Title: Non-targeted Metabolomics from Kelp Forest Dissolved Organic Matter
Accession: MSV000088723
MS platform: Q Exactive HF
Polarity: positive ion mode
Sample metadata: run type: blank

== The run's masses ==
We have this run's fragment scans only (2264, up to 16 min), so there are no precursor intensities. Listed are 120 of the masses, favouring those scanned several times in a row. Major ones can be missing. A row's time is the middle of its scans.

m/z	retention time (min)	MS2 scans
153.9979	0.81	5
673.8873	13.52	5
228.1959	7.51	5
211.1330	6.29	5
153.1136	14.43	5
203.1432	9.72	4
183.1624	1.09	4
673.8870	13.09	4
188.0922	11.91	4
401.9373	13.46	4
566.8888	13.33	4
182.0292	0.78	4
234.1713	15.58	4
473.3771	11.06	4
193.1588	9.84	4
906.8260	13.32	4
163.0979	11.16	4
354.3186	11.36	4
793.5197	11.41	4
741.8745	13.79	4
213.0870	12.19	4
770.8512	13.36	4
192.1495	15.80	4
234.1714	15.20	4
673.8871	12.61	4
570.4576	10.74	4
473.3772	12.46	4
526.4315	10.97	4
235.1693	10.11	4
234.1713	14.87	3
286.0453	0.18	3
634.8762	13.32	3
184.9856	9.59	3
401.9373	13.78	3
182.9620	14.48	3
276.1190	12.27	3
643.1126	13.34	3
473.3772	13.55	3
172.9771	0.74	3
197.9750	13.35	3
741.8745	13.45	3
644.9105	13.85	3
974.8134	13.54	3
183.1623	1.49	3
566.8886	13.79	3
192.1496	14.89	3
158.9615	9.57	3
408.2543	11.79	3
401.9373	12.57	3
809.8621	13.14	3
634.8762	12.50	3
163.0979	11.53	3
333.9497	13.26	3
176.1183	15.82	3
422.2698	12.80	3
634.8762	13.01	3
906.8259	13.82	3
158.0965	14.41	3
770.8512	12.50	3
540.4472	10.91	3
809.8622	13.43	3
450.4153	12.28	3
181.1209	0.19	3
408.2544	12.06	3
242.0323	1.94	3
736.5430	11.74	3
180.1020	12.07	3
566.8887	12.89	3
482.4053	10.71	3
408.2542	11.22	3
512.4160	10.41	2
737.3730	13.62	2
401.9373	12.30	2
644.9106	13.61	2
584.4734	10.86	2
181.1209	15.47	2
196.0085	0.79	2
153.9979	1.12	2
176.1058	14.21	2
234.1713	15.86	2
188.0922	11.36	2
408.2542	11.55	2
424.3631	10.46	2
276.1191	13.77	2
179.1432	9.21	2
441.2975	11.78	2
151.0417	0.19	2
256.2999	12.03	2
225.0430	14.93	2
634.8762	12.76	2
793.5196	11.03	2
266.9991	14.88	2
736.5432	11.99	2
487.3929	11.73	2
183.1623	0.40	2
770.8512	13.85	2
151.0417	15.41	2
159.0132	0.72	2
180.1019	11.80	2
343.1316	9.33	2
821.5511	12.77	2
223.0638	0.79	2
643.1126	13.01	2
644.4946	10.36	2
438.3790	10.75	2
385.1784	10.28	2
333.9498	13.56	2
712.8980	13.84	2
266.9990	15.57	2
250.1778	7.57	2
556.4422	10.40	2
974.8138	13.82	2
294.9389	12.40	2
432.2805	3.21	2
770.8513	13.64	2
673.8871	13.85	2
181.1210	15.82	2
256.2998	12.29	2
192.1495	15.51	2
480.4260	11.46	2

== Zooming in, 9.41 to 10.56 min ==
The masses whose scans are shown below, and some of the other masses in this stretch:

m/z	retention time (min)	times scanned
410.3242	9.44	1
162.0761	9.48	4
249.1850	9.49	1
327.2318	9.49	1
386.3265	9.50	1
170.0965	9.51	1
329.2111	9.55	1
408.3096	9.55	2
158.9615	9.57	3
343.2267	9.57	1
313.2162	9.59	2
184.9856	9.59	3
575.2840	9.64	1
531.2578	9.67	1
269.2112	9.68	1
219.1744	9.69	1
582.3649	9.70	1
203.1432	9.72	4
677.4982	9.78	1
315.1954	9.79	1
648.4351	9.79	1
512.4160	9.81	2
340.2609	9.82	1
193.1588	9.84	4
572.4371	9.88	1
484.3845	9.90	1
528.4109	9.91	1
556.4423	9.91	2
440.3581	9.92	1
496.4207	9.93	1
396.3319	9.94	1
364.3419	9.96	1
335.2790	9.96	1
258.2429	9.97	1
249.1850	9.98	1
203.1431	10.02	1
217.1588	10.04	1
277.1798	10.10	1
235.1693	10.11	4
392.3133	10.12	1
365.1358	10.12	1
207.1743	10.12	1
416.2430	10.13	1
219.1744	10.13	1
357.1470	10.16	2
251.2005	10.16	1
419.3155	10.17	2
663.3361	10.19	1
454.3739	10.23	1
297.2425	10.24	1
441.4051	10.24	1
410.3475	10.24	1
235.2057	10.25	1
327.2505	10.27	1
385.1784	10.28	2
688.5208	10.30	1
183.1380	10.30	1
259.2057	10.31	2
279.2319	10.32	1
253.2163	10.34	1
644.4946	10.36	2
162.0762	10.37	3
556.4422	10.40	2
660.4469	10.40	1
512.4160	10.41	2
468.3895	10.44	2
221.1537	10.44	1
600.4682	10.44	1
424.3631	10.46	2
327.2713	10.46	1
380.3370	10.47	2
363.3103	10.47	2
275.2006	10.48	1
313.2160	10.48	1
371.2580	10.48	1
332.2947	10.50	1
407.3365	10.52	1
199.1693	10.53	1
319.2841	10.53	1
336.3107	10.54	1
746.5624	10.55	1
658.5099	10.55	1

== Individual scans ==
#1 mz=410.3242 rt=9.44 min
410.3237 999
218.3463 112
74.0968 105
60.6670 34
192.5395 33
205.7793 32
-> The ion is C22H45NNaO4+. This ion alone may not settle the call.

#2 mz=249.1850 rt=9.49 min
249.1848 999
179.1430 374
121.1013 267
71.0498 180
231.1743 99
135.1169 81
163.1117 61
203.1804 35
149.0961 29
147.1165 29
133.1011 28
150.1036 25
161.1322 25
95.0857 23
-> The ion is C16H25O2+. Confidence 0.99.
Peak assignments:
  249.1848 C16H25O2+ precursor
  231.1743 C16H23O+ (H2O lost)
  203.1804 C15H23+ (CH2O2 lost)
  179.1430 C12H19O+ (C4H6O lost)
  163.1117 C11H15O+ (C5H10O lost)
  161.1322 C12H17+ (C4H8O2 lost)
  149.0961 C10H13O+ (C6H12O lost)
  147.1165 C11H15+ (C5H10O2 lost)
  135.1169 C10H15+ (C6H10O2 lost)
  133.1011 C10H13+ (C6H12O2 lost)
  121.1013 C9H13+ (C7H12O2 lost)
  95.0857 C7H11+ (C9H14O2 lost)
  71.0498 C4H7O+ (C12H18O lost)

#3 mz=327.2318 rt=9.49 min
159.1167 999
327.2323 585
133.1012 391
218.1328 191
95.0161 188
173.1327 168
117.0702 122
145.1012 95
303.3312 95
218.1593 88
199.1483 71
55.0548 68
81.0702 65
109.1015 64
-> Likely formula C22H30O2 ([M+H]+, ion C22H31O2+). Confidence 0.72. Likely class: Prenol lipids.
Possible structures for C22H30O2 [M+H]+ (probability):
  32% CC(C)c1ccc2c(c1)CCC1C(C)(C=CC(=O)O)CCCC21C
  17% C=Cc1cc2c(cc1C(C)C)CCC1C(C)(C(=O)O)CCCC21C
  51% something else
Peak assignments:
  327.2323 C22H31O2+ precursor
  199.1483 C15H19+ (C7H12O2 lost)
  173.1327 C13H17+ (C9H14O2 lost)
  159.1167 C12H15+ (C10H16O2 lost)
  145.1012 C11H13+ (C11H18O2 lost)
  133.1012 C10H13+ (C12H18O2 lost)
  117.0702 C9H9+
  109.1015 C8H13+
  81.0702 C6H9+
  55.0548 C4H7+

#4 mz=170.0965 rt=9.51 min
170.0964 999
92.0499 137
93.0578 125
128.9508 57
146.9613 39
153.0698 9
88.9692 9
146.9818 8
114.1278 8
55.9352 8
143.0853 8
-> The ion is C12H12N+. Confidence 1.00. Likely class: Benzene and substituted derivatives.
Peak assignments:
  170.0964 C12H12N+ precursor
  153.0698 C12H9+ (NH3 lost)
  143.0853 C11H11+ (HCN lost)
  93.0578 C6H7N+•
  92.0499 C6H6N+ (C6H6 lost)

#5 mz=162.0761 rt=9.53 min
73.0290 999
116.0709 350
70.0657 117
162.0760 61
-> The ion is C6H12NO4+. Confidence 0.99.
Peak assignments:
  162.0760 C6H12NO4+ precursor
  116.0709 C5H10NO2+ (CH2O2 lost)
  73.0290 C3H5O2+ (C3H7NO2 lost)
  70.0657 C4H8N+ (C2H4O4 lost)

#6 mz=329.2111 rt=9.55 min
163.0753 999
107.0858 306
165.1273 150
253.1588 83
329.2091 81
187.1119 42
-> The ion is C21H29O3+. Confidence 1.00.
Peak assignments:
  329.2091 C21H29O3+ precursor
  253.1588 C18H21O+ (C3H8O2 lost)
  187.1119 C13H15O+ (C8H14O2 lost)
  165.1273 C11H17O+ (C10H12O2 lost)
  163.0753 C10H11O2+ (C11H18O lost)
  107.0858 C8H11+

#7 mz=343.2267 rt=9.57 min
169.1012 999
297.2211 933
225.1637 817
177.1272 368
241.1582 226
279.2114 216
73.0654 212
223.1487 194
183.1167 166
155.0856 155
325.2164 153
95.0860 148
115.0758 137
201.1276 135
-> The ion is C22H31O3+. Confidence 1.00.
Peak assignments:
  325.2164 C22H29O2+ (H2O lost)
  297.2211 C21H29O+ (CH2O2 lost)
  279.2114 C21H27+ (CH2O2 + H2O lost)
  225.1637 C17H21+ (C5H10O3 lost)
  223.1487 C17H19+ (C5H12O3 lost)
  201.1276 C14H17O+ (C8H14O2 lost)
  183.1167 C14H15+ (C8H16O3 lost)
  177.1272 C12H17O+ (C10H14O2 lost)
  169.1012 C13H13+ (C9H18O3 lost)
  155.0856 C12H11+ (C10H20O3 lost)
  115.0758 C6H11O2+
  95.0860 C7H11+
  73.0654 C4H9O+

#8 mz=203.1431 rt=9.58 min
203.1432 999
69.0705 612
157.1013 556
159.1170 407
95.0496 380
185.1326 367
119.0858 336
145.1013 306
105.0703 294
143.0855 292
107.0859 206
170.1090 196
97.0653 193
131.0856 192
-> The ion is C14H19O+. Confidence 1.00.
Peak assignments:
  203.1432 C14H19O+ precursor
  185.1326 C14H17+ (H2O lost)
  170.1090 C13H14+•
  159.1170 C12H15+ (C2H4O lost)
  157.1013 C12H13+ (C2H6O lost)
  145.1013 C11H13+ (C3H6O lost)
  143.0855 C11H11+ (C3H8O lost)
  131.0856 C10H11+ (C4H8O lost)
  119.0858 C9H11+ (C5H8O lost)
  107.0859 C8H11+ (C6H8O lost)
  105.0703 C8H9+ (C6H10O lost)
  97.0653 C6H9O+ (C8H10 lost)
  95.0496 C6H7O+ (C8H12 lost)
  69.0705 C5H9+ (C9H10O lost)

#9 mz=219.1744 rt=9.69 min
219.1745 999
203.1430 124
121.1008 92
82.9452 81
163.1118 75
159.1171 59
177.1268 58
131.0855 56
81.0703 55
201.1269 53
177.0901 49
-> The ion is C15H23O+. Confidence 0.98.
Possible structures for C15H22O [M+H]+ (probability):
  11% 2,3,5,9-tetramethyltricyclo[6.3.0.01,5]undec-2-en-4-one, CC1=C(C)C23CCC(C)C2CCC3(C)C1=O
  8% 2,2,7,7-tetramethyltricyclo[6.2.1.01,6]undec-5-en-11-one, CC1(C)C2=CCCC(C)(C)C23CCC1C3=O
  6% 2,2,7,7-tetramethyltricyclo[6.2.1.01,6]undec-5-en-4-one, CC1(C)C2=CC(=O)CC(C)(C)C23CCC1C3
  6% C=C(C)C1C2C(C)CCC2C2(C)C(=O)CC12
  69% something else
Peak assignments:
  219.1745 C15H23O+ precursor
  203.1430 C14H19O+ (CH4 lost)
  163.1118 C11H15O+ (C4H8 lost)
  159.1171 C12H15+ (C3H8O lost)
  131.0855 C10H11+ (C5H12O lost)
  121.1008 C9H13+ (C6H10O lost)
  81.0703 C6H9+ (C9H14O lost)

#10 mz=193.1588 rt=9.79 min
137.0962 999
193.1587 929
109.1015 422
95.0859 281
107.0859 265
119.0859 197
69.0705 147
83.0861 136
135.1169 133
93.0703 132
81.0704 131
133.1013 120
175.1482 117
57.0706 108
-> Likely formula C13H20O ([M+H]+, ion C13H21O+). Confidence 0.80.
Possible structures for C13H20O [M+H]+ (probability):
  29% beta-ionone, CC(=O)C=CC1=C(C)CCCC1(C)C
  4% 2-methyl-3-(2,6,6-trimethylcyclohex-2-en-1-yl)prop-2-enal, CC(C=O)=CC1C(C)=CCCC1(C)C
  4% 3a,6-dimethyl-6a-propan-2-yl-3,4-dihydro-1H-pentalen-2-one, CC1=CCC2(C)CC(=O)CC12C(C)C
  3% CC(C)=C1CCC2(C)CC(=O)CC12C
  60% something else
Peak assignments:
  193.1587 C13H21O+ precursor
  175.1482 C13H19+ (H2O lost)
  137.0962 C9H13O+ (C4H8 lost)
  135.1169 C10H15+ (C3H6O lost)
  133.1013 C10H13+ (C3H8O lost)
  119.0859 C9H11+ (C4H10O lost)
  109.1015 C8H13+ (C5H8O lost)
  107.0859 C8H11+ (C5H10O lost)
  95.0859 C7H11+ (C6H10O lost)
  93.0703 C7H9+ (C6H12O lost)
  83.0861 C6H11+ (C7H10O lost)
  81.0704 C6H9+ (C7H12O lost)
  69.0705 C5H9+ (C8H12O lost)
  57.0706 C4H9+ (C9H12O lost)

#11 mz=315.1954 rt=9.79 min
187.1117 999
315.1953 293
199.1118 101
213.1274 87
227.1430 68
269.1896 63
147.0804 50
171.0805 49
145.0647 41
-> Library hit: 1,4a-dimethyl-9-oxo-7-propan-2-yl-3,4,10,10a-tetrahydro-2H-phenanthrene-1-carboxylic acid; C20H26O3; [M+H]+; CC(C)c1ccc2c(c1)C(=O)CC1C(C)(C(=O)O)CCCC21C. Isomers are not excluded. Class: Prenol lipids.
Peak assignments:
  315.1953 C20H27O3+ precursor
  227.1430 C16H19O+ (C4H8O2 lost)
  213.1274 C15H17O+ (C5H10O2 lost)
  199.1118 C14H15O+ (C6H12O2 lost)
  187.1117 C13H15O+ (C7H12O2 lost)
  171.0805 C12H11O+ (C8H16O2 lost)
  147.0804 C10H11O+ (C10H16O2 lost)
  145.0647 C10H9O+ (C10H18O2 lost)

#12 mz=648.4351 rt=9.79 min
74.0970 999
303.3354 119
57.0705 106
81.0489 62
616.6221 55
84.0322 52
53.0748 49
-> Not annotated.

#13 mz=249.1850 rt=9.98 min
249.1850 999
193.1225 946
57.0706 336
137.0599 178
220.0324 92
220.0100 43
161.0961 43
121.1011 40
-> The ion is C16H25O2+. Confidence 1.00.
Peak assignments:
  249.1850 C16H25O2+ precursor
  193.1225 C12H17O2+ (C4H8 lost)
  161.0961 C11H13O+ (C5H12O lost)
  137.0599 C8H9O2+ (C8H16 lost)
  121.1011 C9H13+ (C7H12O2 lost)
  57.0706 C4H9+ (C12H16O2 lost)

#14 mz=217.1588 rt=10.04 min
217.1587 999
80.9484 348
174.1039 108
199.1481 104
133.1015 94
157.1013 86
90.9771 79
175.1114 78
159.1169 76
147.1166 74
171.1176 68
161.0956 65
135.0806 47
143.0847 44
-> The ion is C15H21O+. Confidence 0.99.
Peak assignments:
  217.1587 C15H21O+ precursor
  199.1481 C15H19+ (H2O lost)
  175.1114 C12H15O+ (C3H6 lost)
  174.1039 C12H14O+•
  171.1176 C13H15+ (C2H6O lost)
  161.0956 C11H13O+ (C4H8 lost)
  159.1169 C12H15+ (C3H6O lost)
  157.1013 C12H13+ (C3H8O lost)
  147.1166 C11H15+ (C4H6O lost)
  135.0806 C9H11O+ (C6H10 lost)
  133.1015 C10H13+ (C5H8O lost)

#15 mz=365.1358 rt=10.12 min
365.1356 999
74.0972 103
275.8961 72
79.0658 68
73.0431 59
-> The ion is C20H22NaO5+. This ion alone may not settle the call.

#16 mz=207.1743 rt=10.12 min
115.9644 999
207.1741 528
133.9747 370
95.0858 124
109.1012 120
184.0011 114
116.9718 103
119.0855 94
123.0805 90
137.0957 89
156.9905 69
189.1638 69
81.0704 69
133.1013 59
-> Likely formula C14H22O ([M+H]+, ion C14H23O+). Much of the strong signal is not assigned to this ion.

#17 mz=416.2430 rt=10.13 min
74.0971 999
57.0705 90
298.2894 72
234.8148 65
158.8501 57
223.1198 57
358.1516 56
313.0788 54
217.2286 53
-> Unknown.

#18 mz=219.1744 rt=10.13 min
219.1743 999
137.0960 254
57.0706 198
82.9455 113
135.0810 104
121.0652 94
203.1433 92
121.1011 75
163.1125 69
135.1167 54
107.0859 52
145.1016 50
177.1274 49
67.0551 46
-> The ion is C15H23O+. Confidence 0.98.
Peak assignments:
  219.1743 C15H23O+ precursor
  203.1433 C14H19O+ (CH4 lost)
  177.1274 C12H17O+ (C3H6 lost)
  163.1125 C11H15O+ (C4H8 lost)
  145.1016 C11H13+ (C4H10O lost)
  137.0960 C9H13O+ (C6H10 lost)
  135.1167 C10H15+ (C5H8O lost)
  135.0810 C9H11O+ (C6H12 lost)
  121.1011 C9H13+ (C6H10O lost)
  121.0652 C8H9O+ (C7H14 lost)
  107.0859 C8H11+ (C7H12O lost)
  67.0551 C5H7+ (C10H16O lost)
  57.0706 C4H9+ (C11H14O lost)

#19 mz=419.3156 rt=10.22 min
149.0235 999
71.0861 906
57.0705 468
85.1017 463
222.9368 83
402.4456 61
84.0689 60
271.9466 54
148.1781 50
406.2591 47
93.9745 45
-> Likely formula C26H42O4 ([M+H]+, ion C26H43O4+). Confidence 0.97. Likely class: Benzene and substituted derivatives.
Peak assignments:
  149.0235 C8H5O3+
  85.1017 C6H13+
  71.0861 C5H11+
  57.0705 C4H9+

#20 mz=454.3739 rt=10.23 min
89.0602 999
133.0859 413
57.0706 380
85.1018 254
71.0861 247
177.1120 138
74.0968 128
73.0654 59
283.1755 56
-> Tentatively CCCCCCCCCCCOCCOCCOCCOCCOCCOCCO or a related isomer (C23H48O7, [M+NH4]+). Confidence 0.67. Likely class: Organooxygen compounds.
Peak assignments:
  283.1755 C12H27O7+ (C11H25N lost)
  177.1120 C8H17O4+
  133.0859 C6H13O3+
  89.0602 C4H9O2+
  85.1018 C6H13+
  73.0654 C4H9O+
  71.0861 C5H11+
  57.0706 C4H9+

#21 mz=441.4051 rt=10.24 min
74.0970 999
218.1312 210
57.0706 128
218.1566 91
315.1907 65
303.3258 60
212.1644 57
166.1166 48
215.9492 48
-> Formula candidates: C26H53N2O3+, score 0.74. The first would be C26H52N2O3 as [M+H]+. If C26H53N2O3+: fragments: 212.1644 C12H22NO2+, 74.0970 C4H12N+, 57.0706 C4H9+.

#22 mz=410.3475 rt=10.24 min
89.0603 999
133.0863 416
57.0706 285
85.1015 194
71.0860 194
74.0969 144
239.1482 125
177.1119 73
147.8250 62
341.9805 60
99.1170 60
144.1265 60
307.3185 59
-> Tentatively 2-[2-[2-[2-(2-undecoxyethoxy)ethoxy]ethoxy]ethoxy]ethanol, CCCCCCCCCCCOCCOCCOCCOCCOCCO or a related isomer (C21H44O6, [M+NH4]+). Confidence 0.56. Likely class: Organooxygen compounds.
Peak assignments:
  99.1170 C7H15+
  85.1015 C6H13+
  71.0860 C5H11+
  57.0706 C4H9+

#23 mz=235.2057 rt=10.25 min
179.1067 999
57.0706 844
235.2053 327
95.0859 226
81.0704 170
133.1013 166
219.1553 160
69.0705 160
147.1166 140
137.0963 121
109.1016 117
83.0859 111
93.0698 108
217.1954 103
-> The ion is C16H27O+. Confidence 0.99.
Peak assignments:
  235.2053 C16H27O+ precursor
  217.1954 C16H25+ (H2O lost)
  147.1166 C11H15+ (C5H12O lost)
  137.0963 C9H13O+ (C7H14 lost)
  133.1013 C10H13+ (C6H14O lost)
  109.1016 C8H13+ (C8H14O lost)
  95.0859 C7H11+ (C9H16O lost)
  93.0698 C7H9+ (C9H18O lost)
  83.0859 C6H11+ (C10H16O lost)
  81.0704 C6H9+ (C10H18O lost)
  69.0705 C5H9+ (C11H18O lost)
  57.0706 C4H9+ (C12H18O lost)

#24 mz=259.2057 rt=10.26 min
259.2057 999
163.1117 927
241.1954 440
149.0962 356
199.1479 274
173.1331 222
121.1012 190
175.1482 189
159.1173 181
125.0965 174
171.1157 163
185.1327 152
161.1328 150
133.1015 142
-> The ion is C18H27O+. Confidence 1.00.
Peak assignments:
  259.2057 C18H27O+ precursor
  241.1954 C18H25+ (H2O lost)
  199.1479 C15H19+ (C3H8O lost)
  185.1327 C14H17+ (C4H10O lost)
  175.1482 C13H19+ (C5H8O lost)
  173.1331 C13H17+ (C5H10O lost)
  163.1117 C11H15O+ (C7H12 lost)
  161.1328 C12H17+ (C6H10O lost)
  159.1173 C12H15+ (C6H12O lost)
  149.0962 C10H13O+ (C8H14 lost)
  133.1015 C10H13+ (C8H14O lost)
  125.0965 C8H13O+ (C10H14 lost)
  121.1012 C9H13+ (C9H14O lost)

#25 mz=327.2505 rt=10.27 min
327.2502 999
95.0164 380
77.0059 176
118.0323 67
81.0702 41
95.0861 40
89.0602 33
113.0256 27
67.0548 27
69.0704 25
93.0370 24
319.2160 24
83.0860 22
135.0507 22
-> The ion is C17H36NaO4+. This ion alone may not settle the call.

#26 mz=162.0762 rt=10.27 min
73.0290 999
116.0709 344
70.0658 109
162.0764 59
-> The ion is C6H12NO4+. Confidence 0.99.
Peak assignments:
  162.0764 C6H12NO4+ precursor
  116.0709 C5H10NO2+ (CH2O2 lost)
  73.0290 C3H5O2+ (C3H7NO2 lost)
  70.0658 C4H8N+ (C2H4O4 lost)

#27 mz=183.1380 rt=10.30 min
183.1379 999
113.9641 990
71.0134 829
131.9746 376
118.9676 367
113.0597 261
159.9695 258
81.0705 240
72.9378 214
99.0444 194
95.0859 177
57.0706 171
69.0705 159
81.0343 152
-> Likely formula C11H18O2 ([M+H]+, ion C11H19O2+). Confidence 0.78.
Peak assignments:
  183.1379 C11H19O2+ precursor
  113.0597 C6H9O2+ (C5H10 lost)
  99.0444 C5H7O2+ (C6H12 lost)
  95.0859 C7H11+ (C4H8O2 lost)
  81.0705 C6H9+ (C5H10O2 lost)
  81.0343 C5H5O+ (C6H14O lost)
  71.0134 C3H3O2+ (C8H16 lost)
  69.0705 C5H9+ (C6H10O2 lost)
  57.0706 C4H9+ (C7H10O2 lost)

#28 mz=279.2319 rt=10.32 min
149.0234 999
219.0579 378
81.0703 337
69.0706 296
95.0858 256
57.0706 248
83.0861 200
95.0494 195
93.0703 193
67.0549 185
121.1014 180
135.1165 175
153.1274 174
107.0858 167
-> The ion is C18H31O2+. Confidence 0.99.
Peak assignments:
  153.1274 C10H17O+ (C8H14O lost)
  135.1165 C10H15+ (C8H16O2 lost)
  121.1014 C9H13+ (C9H18O2 lost)
  107.0858 C8H11+ (C10H20O2 lost)
  95.0858 C7H11+ (C11H20O2 lost)
  95.0494 C6H7O+ (C12H24O lost)
  93.0703 C7H9+ (C11H22O2 lost)
  83.0861 C6H11+ (C12H20O2 lost)
  81.0703 C6H9+ (C12H22O2 lost)
  69.0706 C5H9+
  67.0549 C5H7+
  57.0706 C4H9+

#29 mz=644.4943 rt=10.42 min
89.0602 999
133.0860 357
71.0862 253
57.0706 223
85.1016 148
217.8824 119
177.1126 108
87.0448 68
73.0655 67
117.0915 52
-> Tentatively CCCCCCCCCCCCOCCOCCOCCOCCOCCOCCOCCOCCOCCOCCO or a related isomer (C32H66O11, [M+NH4]+). Confidence 0.53. Likely class: Organooxygen compounds.
Peak assignments:
  177.1126 C8H17O4+
  133.0860 C6H13O3+
  117.0915 C6H13O2+
  89.0602 C4H9O2+
  87.0448 C4H7O2+
  85.1016 C6H13+
  73.0655 C4H9O+
  71.0862 C5H11+
  57.0706 C4H9+

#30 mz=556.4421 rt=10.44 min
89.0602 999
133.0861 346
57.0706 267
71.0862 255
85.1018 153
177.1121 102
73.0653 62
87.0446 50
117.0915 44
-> Likely Octaethylene glycol monododecyl ether, CCCCCCCCCCCCOCCOCCOCCOCCOCCOCCOCCOCCO or a close isomer (C28H58O9, [M+NH4]+). Confidence 0.74. Likely class: Organooxygen compounds.
Peak assignments:
  177.1121 C8H17O4+
  133.0861 C6H13O3+
  117.0915 C6H13O2+
  89.0602 C4H9O2+
  87.0446 C4H7O2+
  85.1018 C6H13+
  73.0653 C4H9O+
  71.0862 C5H11+
  57.0706 C4H9+

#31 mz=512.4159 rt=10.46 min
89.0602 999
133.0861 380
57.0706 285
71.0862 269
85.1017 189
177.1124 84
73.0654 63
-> Tentatively Dodecylheptaglycol, CCCCCCCCCCCCOCCOCCOCCOCCOCCOCCOCCO or a related isomer (C26H54O8, [M+NH4]+). Confidence 0.54. Likely class: Organooxygen compounds.
Peak assignments:
  177.1124 C8H17O4+
  133.0861 C6H13O3+
  89.0602 C4H9O2+
  85.1017 C6H13+
  73.0654 C4H9O+
  71.0862 C5H11+
  57.0706 C4H9+

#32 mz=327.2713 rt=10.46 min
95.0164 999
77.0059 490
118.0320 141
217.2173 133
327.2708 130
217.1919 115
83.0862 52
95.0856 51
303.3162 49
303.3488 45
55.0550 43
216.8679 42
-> No annotation.

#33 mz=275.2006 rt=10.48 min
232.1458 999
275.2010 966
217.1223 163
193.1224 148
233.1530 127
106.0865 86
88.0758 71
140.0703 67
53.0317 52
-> Best ion formula, uncertain: C18H27O2+. Confidence 0.70.
Peak assignments:
  275.2010 C18H27O2+ precursor
  232.1458 C15H20O2+•
  217.1223 C14H17O2+ (C4H10 lost)
  193.1224 C12H17O2+ (C6H10 lost)

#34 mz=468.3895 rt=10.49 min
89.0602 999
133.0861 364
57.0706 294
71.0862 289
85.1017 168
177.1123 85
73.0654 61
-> Tentatively Hexaethylene glycol monododecyl ether, CCCCCCCCCCCCOCCOCCOCCOCCOCCOCCO or a related isomer (C24H50O7, [M+NH4]+). Confidence 0.57. Likely class: Organooxygen compounds.
Peak assignments:
  85.1017 C6H13+
  73.0654 C4H9O+
  71.0862 C5H11+
  57.0706 C4H9+

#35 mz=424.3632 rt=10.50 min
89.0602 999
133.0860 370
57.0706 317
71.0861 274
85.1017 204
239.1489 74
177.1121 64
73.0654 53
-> Tentatively Laureth-5, CCCCCCCCCCCCOCCOCCOCCOCCOCCO or a related isomer (C22H46O6, [M+NH4]+). Confidence 0.69. Likely class: Organooxygen compounds.
Peak assignments:
  239.1489 C10H23O6+ (C12H27N lost)
  85.1017 C6H13+
  73.0654 C4H9O+
  71.0861 C5H11+
  57.0706 C4H9+

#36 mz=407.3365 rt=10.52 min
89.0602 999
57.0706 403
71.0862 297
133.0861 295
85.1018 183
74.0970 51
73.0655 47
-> Comes out with scan 35, and together they fit one molecule, C22H46O6, as [M+NH4]+ there and [M+H]+ here. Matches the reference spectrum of Laureth-5. Formula C22H46O6, ion [M+H]+, structure CCCCCCCCCCCCOCCOCCOCCOCCOCCO. The spectrum does not place double bonds or branches. (Organooxygen compounds).
Peak assignments:
  85.1018 C6H13+
  73.0655 C4H9O+
  71.0862 C5H11+
  57.0706 C4H9+

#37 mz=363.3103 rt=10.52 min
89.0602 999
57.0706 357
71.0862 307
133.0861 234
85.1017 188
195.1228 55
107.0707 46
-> [M+H]+ of 3,6,9,12-Tetraoxatetracosan-1-ol (C20H42O5); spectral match. C(CCCCCCCCCC)COCCOCCOCCOCCO Chain isomers are possible.
Peak assignments:
  195.1228 C8H19O5+ (C12H24 lost)
  107.0707 C4H11O3+
  85.1017 C6H13+
  71.0862 C5H11+
  57.0706 C4H9+

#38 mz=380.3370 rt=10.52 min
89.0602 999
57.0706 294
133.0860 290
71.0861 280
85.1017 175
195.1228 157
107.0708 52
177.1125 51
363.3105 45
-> Appears at about the same time as scan 37, and together they fit one molecule, C20H42O5, as [M+H]+ there and [M+NH4]+ here. Likely 3,6,9,12-Tetraoxatetracosan-1-ol, CCCCCCCCCCCCOCCOCCOCCOCCO or a close isomer (C20H42O5, [M+NH4]+). Confidence 0.81. Likely class: Organooxygen compounds.
Peak assignments:
  363.3105 C20H43O5+ (NH3 lost)
  195.1228 C8H19O5+ (C12H27N lost)
  107.0708 C4H11O3+
  85.1017 C6H13+
  71.0861 C5H11+
  57.0706 C4H9+

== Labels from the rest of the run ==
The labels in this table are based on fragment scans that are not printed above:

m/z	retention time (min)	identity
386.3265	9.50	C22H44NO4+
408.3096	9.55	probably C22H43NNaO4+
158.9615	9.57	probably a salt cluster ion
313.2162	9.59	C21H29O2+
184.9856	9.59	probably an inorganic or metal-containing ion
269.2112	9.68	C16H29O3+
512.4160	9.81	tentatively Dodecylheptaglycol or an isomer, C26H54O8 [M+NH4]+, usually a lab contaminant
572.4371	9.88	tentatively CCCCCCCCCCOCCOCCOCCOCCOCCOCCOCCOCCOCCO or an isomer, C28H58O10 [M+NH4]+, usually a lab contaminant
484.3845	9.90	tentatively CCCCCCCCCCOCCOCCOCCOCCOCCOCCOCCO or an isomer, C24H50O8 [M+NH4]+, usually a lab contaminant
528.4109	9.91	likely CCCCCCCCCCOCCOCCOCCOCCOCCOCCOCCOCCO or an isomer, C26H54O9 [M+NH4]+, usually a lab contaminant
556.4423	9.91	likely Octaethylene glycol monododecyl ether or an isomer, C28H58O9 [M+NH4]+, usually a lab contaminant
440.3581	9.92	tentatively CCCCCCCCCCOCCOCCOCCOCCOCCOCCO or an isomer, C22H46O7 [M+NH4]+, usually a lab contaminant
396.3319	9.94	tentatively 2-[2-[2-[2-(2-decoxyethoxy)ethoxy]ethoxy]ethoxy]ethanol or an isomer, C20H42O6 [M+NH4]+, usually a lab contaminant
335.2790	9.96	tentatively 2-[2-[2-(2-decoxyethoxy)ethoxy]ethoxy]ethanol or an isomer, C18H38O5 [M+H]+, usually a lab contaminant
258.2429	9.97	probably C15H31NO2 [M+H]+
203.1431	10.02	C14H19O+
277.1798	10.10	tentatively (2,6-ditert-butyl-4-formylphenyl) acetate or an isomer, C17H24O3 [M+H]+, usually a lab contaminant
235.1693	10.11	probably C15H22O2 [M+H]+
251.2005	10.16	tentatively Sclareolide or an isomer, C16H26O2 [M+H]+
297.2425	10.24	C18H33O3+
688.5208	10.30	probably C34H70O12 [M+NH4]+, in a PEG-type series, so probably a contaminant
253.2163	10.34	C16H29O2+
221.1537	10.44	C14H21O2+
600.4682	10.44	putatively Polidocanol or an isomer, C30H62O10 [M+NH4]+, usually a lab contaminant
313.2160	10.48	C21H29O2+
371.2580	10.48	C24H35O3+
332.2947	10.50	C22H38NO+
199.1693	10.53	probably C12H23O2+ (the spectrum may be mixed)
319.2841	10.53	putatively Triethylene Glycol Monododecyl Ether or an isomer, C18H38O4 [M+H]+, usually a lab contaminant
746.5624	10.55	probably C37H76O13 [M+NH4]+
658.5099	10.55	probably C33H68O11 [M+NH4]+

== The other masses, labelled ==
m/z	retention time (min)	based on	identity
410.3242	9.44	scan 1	probably C22H45NNaO4+
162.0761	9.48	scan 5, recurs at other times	C6H12NO4+ (perhaps background, or a peak's tail)
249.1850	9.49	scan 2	C16H25O2+
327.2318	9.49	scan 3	probably C22H30O2 [M+H]+
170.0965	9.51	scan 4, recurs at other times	C12H12N+ (perhaps background, or a peak's tail)
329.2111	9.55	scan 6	C21H29O3+
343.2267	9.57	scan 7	C22H31O3+
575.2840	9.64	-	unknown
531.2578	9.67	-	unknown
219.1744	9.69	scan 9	C15H23O+
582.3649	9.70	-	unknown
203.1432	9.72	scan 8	C14H19O+
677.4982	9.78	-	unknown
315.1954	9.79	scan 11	putatively 1,4a-dimethyl-9-oxo-7-propan-2-yl-3,4,10,10a-tetrahydro-2H-phenanthrene-1-carboxylic acid, C20H26O3 [M+H]+
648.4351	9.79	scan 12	unknown
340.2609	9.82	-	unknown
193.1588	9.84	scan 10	probably C13H20O [M+H]+
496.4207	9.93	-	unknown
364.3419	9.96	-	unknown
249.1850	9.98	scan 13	C16H25O2+
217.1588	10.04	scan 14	C15H21O+
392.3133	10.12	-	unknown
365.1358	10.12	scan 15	probably C20H22NaO5+
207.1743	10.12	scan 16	probably C14H22O [M+H]+ (the spectrum may be mixed)
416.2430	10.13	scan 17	unknown
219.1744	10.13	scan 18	C15H23O+
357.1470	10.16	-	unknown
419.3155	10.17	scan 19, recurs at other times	probably C26H42O4 [M+H]+ (perhaps background, or a peak's tail)
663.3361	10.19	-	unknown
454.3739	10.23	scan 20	tentatively CCCCCCCCCCCOCCOCCOCCOCCOCCOCCO or an isomer, C23H48O7 [M+NH4]+, usually a lab contaminant
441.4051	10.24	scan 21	unknown
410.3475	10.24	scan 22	tentatively 2-[2-[2-[2-(2-undecoxyethoxy)ethoxy]ethoxy]ethoxy]ethanol or an isomer, C21H44O6 [M+NH4]+, usually a lab contaminant
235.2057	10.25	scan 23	C16H27O+
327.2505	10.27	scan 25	probably C17H36NaO4+
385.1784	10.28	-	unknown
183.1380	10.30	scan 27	probably C11H18O2 [M+H]+
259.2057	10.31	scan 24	C18H27O+
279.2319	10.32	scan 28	C18H31O2+
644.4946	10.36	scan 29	tentatively CCCCCCCCCCCCOCCOCCOCCOCCOCCOCCOCCOCCOCCOCCO or an isomer, C32H66O11 [M+NH4]+, usually a lab contaminant
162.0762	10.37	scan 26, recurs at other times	C6H12NO4+ (perhaps background, or a peak's tail)
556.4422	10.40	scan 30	likely Octaethylene glycol monododecyl ether or an isomer, C28H58O9 [M+NH4]+, usually a lab contaminant
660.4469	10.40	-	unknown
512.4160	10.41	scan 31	tentatively Dodecylheptaglycol or an isomer, C26H54O8 [M+NH4]+, usually a lab contaminant
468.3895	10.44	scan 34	tentatively Hexaethylene glycol monododecyl ether or an isomer, C24H50O7 [M+NH4]+, usually a lab contaminant
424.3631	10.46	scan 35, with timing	probably [M+NH4]+ of the molecule that gives 407.3365 (putatively Laureth-5 or an isomer), usually a lab contaminant
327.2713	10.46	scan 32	unknown
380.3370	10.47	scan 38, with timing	probably [M+NH4]+ of the molecule that gives 363.3103 (putatively 3,6,9,12-Tetraoxatetracosan-1-ol or an isomer), usually a lab contaminant
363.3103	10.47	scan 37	putatively 3,6,9,12-Tetraoxatetracosan-1-ol or an isomer, C20H42O5 [M+H]+, usually a lab contaminant
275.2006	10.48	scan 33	tentatively C18H27O2+
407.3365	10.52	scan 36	putatively Laureth-5 or an isomer, C22H46O6 [M+H]+, usually a lab contaminant
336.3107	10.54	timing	probably [M+NH4]+ of the molecule that gives 319.2841 (putatively Triethylene Glycol Monododecyl Ether or an isomer), usually a lab contaminant

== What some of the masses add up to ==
- At 10.47 min, 2 masses probably come from one molecule, putatively 3,6,9,12-Tetraoxatetracosan-1-ol or an isomer (C20H42O5), usually a lab contaminant: 363.3103 [M+H]+ and 380.3370 [M+NH4]+.
- At 10.52 min, 2 masses probably come from one molecule, putatively Laureth-5 or an isomer (C22H46O6), usually a lab contaminant: 407.3365 [M+H]+ and 424.3631 [M+NH4]+.
- At 10.53 min, 2 masses probably come from one molecule, putatively Triethylene Glycol Monododecyl Ether or an isomer (C18H38O4), usually a lab contaminant: 319.2841 [M+H]+ and 336.3107 [M+NH4]+.